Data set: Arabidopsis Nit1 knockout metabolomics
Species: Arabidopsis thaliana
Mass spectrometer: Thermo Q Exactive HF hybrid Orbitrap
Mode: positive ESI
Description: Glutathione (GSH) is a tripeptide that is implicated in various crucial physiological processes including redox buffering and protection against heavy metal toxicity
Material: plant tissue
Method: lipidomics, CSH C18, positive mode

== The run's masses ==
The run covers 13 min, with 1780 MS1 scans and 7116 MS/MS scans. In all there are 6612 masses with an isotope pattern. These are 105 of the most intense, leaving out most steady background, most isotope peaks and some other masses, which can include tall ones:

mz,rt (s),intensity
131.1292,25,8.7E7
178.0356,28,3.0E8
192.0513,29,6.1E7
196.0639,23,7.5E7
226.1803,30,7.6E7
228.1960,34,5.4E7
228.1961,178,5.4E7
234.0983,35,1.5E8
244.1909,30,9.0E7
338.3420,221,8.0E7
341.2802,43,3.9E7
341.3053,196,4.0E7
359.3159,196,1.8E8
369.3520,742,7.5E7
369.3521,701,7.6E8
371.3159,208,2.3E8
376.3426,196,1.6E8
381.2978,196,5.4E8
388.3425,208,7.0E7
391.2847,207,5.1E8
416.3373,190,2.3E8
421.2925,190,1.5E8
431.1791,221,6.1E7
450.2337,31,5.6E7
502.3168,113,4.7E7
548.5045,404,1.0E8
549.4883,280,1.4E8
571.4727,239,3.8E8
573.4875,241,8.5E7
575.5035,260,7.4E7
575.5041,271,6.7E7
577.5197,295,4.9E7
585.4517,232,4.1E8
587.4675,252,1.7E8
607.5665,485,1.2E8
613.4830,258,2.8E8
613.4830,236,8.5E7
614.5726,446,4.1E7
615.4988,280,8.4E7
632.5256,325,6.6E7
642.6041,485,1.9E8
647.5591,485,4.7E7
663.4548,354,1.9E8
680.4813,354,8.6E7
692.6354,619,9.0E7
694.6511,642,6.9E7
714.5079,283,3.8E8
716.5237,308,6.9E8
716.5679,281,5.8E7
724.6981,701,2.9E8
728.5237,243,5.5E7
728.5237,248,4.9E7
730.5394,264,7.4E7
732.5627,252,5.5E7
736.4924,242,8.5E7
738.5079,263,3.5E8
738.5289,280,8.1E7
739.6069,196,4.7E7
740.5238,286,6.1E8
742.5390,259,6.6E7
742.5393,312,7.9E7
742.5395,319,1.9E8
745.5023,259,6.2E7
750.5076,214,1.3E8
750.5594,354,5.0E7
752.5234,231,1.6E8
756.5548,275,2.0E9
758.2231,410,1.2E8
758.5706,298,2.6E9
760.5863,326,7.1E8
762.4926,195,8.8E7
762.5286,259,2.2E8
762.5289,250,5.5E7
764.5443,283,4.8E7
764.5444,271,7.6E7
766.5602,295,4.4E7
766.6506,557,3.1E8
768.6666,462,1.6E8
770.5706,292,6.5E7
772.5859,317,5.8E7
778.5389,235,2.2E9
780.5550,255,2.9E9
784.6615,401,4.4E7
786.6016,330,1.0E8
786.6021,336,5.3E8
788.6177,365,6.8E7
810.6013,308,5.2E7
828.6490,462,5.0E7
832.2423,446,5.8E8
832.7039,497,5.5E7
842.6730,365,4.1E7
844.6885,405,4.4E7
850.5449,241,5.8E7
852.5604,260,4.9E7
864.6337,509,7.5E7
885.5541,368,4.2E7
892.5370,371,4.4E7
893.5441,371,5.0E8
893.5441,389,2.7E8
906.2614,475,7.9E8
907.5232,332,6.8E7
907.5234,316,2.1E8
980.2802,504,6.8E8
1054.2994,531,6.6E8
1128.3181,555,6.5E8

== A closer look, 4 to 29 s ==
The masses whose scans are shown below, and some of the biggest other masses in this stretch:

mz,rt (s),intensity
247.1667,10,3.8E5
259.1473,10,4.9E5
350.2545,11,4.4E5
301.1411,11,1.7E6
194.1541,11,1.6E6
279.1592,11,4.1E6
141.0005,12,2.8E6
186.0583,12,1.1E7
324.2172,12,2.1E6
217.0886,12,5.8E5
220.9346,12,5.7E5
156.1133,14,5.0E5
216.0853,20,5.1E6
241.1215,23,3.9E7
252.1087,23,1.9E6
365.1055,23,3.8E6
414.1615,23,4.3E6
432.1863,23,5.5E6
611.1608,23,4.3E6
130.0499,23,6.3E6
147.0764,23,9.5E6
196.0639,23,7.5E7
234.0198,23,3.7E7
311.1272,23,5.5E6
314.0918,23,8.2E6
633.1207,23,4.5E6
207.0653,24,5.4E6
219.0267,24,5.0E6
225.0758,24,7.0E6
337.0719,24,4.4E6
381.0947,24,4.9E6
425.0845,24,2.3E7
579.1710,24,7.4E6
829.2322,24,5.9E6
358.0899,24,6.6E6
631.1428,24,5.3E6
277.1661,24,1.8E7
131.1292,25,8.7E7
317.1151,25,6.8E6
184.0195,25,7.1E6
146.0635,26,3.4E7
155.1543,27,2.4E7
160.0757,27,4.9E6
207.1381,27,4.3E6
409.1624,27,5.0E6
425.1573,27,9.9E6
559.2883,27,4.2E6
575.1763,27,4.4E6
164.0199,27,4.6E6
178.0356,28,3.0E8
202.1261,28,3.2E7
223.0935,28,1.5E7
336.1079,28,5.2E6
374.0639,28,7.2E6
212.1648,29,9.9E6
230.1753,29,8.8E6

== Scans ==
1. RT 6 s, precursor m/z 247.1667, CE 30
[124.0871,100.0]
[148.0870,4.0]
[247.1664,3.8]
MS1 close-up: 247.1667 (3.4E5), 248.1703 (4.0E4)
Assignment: Ion formula probably C12H19N6+. (p = 0.70)

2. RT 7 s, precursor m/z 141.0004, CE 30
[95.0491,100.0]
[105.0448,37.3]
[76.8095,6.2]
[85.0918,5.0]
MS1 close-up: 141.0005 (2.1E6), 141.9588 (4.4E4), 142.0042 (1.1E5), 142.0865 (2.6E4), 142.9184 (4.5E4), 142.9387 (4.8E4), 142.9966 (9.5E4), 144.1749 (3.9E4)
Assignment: Composition C6H5O2S+; not identified further. A better scan would help confirm this. Some main peaks are unassigned, so the spectrum may be mixed.

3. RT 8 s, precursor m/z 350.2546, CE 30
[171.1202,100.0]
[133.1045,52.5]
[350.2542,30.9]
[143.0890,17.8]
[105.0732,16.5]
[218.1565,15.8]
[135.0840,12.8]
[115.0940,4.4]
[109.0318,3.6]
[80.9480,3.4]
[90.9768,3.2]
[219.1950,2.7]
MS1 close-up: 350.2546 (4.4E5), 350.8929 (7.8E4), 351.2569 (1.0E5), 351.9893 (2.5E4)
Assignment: Candidate ion formulas, none certain: C18H40NOS2+ 0.12. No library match.

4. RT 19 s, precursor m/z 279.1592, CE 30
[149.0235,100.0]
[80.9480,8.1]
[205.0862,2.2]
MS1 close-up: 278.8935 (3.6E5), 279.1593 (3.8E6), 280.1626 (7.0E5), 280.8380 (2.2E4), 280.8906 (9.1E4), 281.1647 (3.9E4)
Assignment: C16H23O4+; most likely C16H22O4 as [M+H]+. No structure assigned. (p = 0.77).
Chance of each structure for C16H22O4 [M+H]+: Dibutyl phthalate, CCCCOC(=O)c1ccccc1C(=O)OCCCC (41%) | Octyl hydrogen phthalate, CCCCCCCCOC(=O)c1ccccc1C(=O)O (4%) | Diisobutyl phthalate, CC(C)COC(=O)c1ccccc1C(=O)OCC(C)C (3%) | something else (52%)

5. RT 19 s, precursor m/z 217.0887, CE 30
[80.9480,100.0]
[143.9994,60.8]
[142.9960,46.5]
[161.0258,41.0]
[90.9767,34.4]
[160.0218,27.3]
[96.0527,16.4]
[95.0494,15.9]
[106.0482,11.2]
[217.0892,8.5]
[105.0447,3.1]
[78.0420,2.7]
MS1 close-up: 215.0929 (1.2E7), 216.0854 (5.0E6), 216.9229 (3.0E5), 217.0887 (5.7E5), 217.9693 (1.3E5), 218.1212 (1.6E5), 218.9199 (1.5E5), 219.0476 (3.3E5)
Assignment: Neutral losses: C4H8 to 161.0258. Fragments with one fitting formula: 95.0494 C6H7O+. No confident formula. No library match.

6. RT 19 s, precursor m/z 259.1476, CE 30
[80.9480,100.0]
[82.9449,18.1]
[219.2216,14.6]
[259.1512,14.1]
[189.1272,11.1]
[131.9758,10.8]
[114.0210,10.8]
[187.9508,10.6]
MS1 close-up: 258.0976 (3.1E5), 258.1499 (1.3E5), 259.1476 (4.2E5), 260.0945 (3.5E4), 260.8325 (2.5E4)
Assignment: Ion formula probably C12H23N2O2S+. Another ion of the same compound would help confirm this.

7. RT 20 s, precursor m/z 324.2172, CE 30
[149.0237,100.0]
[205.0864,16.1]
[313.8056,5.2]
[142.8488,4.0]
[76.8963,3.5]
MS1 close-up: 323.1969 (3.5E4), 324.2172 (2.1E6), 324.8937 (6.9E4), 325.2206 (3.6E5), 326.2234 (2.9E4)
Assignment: Tentatively Dipentyl phthalate, CCCCCOC(=O)c1ccccc1C(=O)OCCCCC or a related isomer (C18H26O4, [M+NH4]+). (p = 0.52).
Chance of each structure for C18H26O4 [M+NH4]+: Dipentyl phthalate, CCCCCOC(=O)c1ccccc1C(=O)OCCCCC (10%) | something else (90%)

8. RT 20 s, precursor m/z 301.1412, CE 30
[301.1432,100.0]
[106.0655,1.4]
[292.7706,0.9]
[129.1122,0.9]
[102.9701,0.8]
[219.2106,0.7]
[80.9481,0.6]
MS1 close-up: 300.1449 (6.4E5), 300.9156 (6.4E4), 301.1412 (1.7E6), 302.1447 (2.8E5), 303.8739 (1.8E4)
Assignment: Composition C16H22NaO4+; not identified further. Another ion of the same compound would help confirm this.

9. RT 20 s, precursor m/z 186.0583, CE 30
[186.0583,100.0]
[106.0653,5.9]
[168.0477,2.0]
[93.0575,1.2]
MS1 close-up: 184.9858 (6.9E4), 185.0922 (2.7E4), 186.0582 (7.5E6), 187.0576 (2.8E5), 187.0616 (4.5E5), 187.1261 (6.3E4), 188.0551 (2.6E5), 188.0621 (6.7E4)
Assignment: Neutral losses: H2O to 168.0477. Ion formula probably C8H12NO2S+. This spectrum alone may not be enough to confirm it. (p = 0.72)

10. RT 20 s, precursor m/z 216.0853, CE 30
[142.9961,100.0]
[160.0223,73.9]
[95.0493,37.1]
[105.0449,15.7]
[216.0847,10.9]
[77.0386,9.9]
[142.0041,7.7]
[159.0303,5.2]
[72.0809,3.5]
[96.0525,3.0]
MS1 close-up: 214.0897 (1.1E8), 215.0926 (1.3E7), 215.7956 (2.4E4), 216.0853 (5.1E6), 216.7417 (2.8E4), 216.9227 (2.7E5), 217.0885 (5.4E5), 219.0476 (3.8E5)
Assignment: Neutral losses: C4H8 to 160.0223. Fragments with one fitting formula: 105.0449 C6H5N2+, 95.0493 C6H7O+, 77.0386 C6H5+. No confident formula. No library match.

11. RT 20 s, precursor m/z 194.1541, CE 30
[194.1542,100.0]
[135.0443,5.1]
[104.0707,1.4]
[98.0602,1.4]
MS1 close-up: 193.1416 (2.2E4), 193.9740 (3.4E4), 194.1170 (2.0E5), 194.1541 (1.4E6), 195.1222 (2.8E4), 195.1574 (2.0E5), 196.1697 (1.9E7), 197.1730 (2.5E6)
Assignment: Composition C12H20NO+; not identified further. Another ion of the same compound would help confirm this.

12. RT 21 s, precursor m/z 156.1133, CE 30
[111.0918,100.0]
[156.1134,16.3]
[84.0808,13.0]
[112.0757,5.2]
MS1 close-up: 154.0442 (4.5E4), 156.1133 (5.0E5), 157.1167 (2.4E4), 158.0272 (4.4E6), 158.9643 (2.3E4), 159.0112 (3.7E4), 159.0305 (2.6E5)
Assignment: Neutral losses: CH3NO to 111.0918. Assigned product ions: 111.0918 C6H11N2+, 84.0808 C5H10N+. C7H14N3O+; most likely C7H13N3O as [M+H]+. No structure assigned. (p = 0.71)

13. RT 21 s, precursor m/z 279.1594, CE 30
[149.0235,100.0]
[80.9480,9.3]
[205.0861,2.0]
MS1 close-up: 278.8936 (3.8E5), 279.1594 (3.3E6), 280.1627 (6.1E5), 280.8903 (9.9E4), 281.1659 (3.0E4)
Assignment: Tentatively Dibutyl phthalate, CCCCOC(=O)c1ccccc1C(=O)OCCCC or a related isomer (C16H22O4, [M+H]+). (p = 0.52).
Chance of each structure for C16H22O4 [M+H]+: Dibutyl phthalate, CCCCOC(=O)c1ccccc1C(=O)OCCCC (47%) | Diisobutyl phthalate, CC(C)COC(=O)c1ccccc1C(=O)OCC(C)C (3%) | something else (50%)

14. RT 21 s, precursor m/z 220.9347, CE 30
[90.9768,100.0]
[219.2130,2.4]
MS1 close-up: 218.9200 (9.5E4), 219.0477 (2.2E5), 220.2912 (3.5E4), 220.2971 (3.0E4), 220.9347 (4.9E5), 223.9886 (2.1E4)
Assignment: Reads as inorganic or metal-containing ion. (p = 0.65)

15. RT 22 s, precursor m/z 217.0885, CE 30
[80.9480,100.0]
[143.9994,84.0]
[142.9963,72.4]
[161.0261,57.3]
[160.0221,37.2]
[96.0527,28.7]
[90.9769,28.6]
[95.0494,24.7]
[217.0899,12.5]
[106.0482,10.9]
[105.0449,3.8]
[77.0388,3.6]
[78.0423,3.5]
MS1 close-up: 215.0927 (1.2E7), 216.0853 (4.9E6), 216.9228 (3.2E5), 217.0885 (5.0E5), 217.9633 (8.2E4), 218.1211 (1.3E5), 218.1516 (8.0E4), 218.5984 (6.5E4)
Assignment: Neutral losses: C4H8 to 161.0261. Fragments with one fitting formula: 95.0494 C6H7O+. No confident formula. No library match.

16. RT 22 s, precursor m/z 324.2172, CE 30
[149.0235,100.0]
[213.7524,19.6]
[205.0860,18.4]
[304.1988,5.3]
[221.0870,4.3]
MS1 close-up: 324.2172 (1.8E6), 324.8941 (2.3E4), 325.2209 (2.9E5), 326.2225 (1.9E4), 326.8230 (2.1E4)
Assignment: Likely Dipentyl phthalate, CCCCCOC(=O)c1ccccc1C(=O)OCCCCC or a close isomer (C18H26O4, [M+NH4]+). (p = 0.82) Class: Benzene and substituted derivatives.

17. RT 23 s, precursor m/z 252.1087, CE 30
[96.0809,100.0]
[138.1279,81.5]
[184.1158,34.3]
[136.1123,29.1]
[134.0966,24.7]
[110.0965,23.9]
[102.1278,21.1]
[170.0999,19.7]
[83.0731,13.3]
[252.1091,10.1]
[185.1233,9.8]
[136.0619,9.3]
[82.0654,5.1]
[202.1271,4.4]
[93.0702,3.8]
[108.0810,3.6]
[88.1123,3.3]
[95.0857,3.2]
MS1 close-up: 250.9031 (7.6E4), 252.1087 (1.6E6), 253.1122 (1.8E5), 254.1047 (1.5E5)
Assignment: Fragments with one fitting formula: 136.0619 C5H6N5+, 82.0654 C5H8N+. Candidate ion formulas, none certain: C10H22NO2S2+ 0.35. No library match.

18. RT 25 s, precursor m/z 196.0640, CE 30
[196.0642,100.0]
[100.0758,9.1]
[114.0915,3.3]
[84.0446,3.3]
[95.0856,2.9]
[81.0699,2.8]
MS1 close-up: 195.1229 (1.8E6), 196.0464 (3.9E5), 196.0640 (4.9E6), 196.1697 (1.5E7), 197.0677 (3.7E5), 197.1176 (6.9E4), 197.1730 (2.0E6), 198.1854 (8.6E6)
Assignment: Assigned ions: 114.0915 C6H12NO+, 100.0758 C5H10NO+, 84.0446 C4H6NO+, 81.0699 C6H9+. [M+H]+ of C6H13NO4S: MES, O=S(=O)(O)CCN1CCOCC1. (p = 0.93).
Chance of each structure for C6H13NO4S [M+H]+: MES, O=S(=O)(O)CCN1CCOCC1 (93%) | something else (7%)

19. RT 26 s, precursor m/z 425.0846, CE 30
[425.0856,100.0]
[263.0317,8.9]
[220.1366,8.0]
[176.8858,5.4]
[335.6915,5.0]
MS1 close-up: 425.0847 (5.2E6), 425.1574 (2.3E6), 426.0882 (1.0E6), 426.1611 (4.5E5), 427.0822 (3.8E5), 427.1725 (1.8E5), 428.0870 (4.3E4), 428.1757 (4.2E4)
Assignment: Neutral losses: C6H10O5 to 263.0317. Ion formula probably C20H18NaO9+. A better scan would help confirm this.

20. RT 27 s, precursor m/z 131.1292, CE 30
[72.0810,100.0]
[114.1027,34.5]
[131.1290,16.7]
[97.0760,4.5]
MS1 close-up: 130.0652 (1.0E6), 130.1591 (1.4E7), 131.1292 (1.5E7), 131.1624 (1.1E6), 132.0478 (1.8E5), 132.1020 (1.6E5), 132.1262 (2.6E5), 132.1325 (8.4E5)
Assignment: Assigned ions: 114.1027 C5H12N3+, 72.0810 C4H10N+. [M+H]+ of C5H14N4: Agmatine, N=C(N)NCCCCN. (p = 0.93). Class: Organonitrogen compounds.
Chance of each structure for C5H14N4 [M+H]+: Agmatine, N=C(N)NCCCCN (93%) | something else (7%)

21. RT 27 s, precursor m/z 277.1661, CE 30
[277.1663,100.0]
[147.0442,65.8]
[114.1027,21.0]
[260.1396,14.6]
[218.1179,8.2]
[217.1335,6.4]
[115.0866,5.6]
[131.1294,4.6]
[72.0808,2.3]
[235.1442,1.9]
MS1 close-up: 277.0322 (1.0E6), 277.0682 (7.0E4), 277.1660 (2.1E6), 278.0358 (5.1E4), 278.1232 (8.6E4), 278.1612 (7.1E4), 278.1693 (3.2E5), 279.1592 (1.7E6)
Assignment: Formula C14H20N4O2, ion [M+H]+. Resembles Coumaroyl agmatine (NC(N)=NCCCCNC(=O)C=Cc1ccc(O)cc1) but not peak for peak; possibly an isomer.

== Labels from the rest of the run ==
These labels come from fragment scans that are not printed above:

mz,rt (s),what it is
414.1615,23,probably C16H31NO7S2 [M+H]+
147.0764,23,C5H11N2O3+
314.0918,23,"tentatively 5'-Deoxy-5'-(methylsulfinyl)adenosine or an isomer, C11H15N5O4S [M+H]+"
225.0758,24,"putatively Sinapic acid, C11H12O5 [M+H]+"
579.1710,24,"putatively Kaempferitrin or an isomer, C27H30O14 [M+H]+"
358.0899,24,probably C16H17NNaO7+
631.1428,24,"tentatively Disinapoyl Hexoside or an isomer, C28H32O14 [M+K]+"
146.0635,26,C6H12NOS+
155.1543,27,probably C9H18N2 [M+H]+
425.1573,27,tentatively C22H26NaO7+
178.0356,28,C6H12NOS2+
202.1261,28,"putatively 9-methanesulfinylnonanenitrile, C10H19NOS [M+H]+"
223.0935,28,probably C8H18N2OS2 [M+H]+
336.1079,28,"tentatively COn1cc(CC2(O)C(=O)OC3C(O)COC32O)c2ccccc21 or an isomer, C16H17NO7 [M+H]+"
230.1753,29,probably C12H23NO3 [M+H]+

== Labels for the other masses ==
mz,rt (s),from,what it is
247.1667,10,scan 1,tentatively C12H19N6+
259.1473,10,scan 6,tentatively C12H23N2O2S+
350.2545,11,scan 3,unknown
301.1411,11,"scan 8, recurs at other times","probably C16H22NaO4+ (perhaps background, or a peak's tail)"
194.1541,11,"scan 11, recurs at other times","probably C12H20NO+ (perhaps background, or a peak's tail)"
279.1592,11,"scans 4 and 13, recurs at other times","tentatively Dibutyl phthalate or an isomer, C16H22O4 [M+H]+, usually a lab contaminant (perhaps background, or a peak's tail)"
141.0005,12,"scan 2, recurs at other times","probably C6H5O2S+ (the spectrum may be mixed) (perhaps background, or a peak's tail)"
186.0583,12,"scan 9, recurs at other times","tentatively C8H12NO2S+ (perhaps background, or a peak's tail)"
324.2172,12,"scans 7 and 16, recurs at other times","likely Dipentyl phthalate or an isomer, C18H26O4 [M+NH4]+, usually a lab contaminant (perhaps background, or a peak's tail)"
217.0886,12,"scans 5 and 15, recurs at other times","unknown (perhaps background, or a peak's tail)"
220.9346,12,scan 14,probably an inorganic or metal-containing ion
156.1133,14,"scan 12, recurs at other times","probably C7H13N3O [M+H]+ (perhaps background, or a peak's tail)"
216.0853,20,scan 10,unknown
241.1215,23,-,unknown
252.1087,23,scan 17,unknown
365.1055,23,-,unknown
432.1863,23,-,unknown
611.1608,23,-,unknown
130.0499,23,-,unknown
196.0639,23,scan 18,"MES, C6H13NO4S [M+H]+, usually a lab contaminant"
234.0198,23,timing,"probably [M+K]+ of the molecule that gives 196.0639 (MES), usually a lab contaminant"
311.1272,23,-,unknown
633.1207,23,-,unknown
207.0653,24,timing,probably [M+H-H2O]+ of the molecule that gives 225.0758 (putatively Sinapic acid)
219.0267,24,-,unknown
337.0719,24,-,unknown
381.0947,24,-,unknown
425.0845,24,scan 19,tentatively C20H18NaO9+
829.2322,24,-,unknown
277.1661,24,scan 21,"tentatively Coumaroyl agmatine or an isomer, C14H20N4O2 [M+H]+"
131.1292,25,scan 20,"Agmatine, C5H14N4 [M+H]+"
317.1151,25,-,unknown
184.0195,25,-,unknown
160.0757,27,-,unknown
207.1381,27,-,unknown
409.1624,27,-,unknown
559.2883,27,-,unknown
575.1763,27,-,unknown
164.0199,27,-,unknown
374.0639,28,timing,probably [M+K]+ of the molecule that gives 336.1079 (tentatively COn1cc(CC2(O)C(=O)OC3C(O)COC32O)c2ccccc21 or an isomer)
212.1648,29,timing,probably [M+H-H2O]+ of the molecule that gives 230.1753 (C12H23NO3)

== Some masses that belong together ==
- At 23 s, 2 masses probably come from one molecule, MES (C6H13NO4S), usually a lab contaminant: 196.0639 [M+H]+ and 234.0198 [M+K]+.
- At 24 s, 2 masses probably come from one molecule, putatively Sinapic acid (C11H12O5): 225.0758 [M+H]+ and 207.0653 [M+H-H2O]+.
- At 28 s, 2 masses probably come from one molecule, tentatively COn1cc(CC2(O)C(=O)OC3C(O)COC32O)c2ccccc21 or an isomer (C16H17NO7): 336.1079 [M+H]+ and 374.0639 [M+K]+.
- At 29 s, 2 masses probably come from one molecule, C12H23NO3: 230.1753 [M+H]+ and 212.1648 [M+H-H2O]+.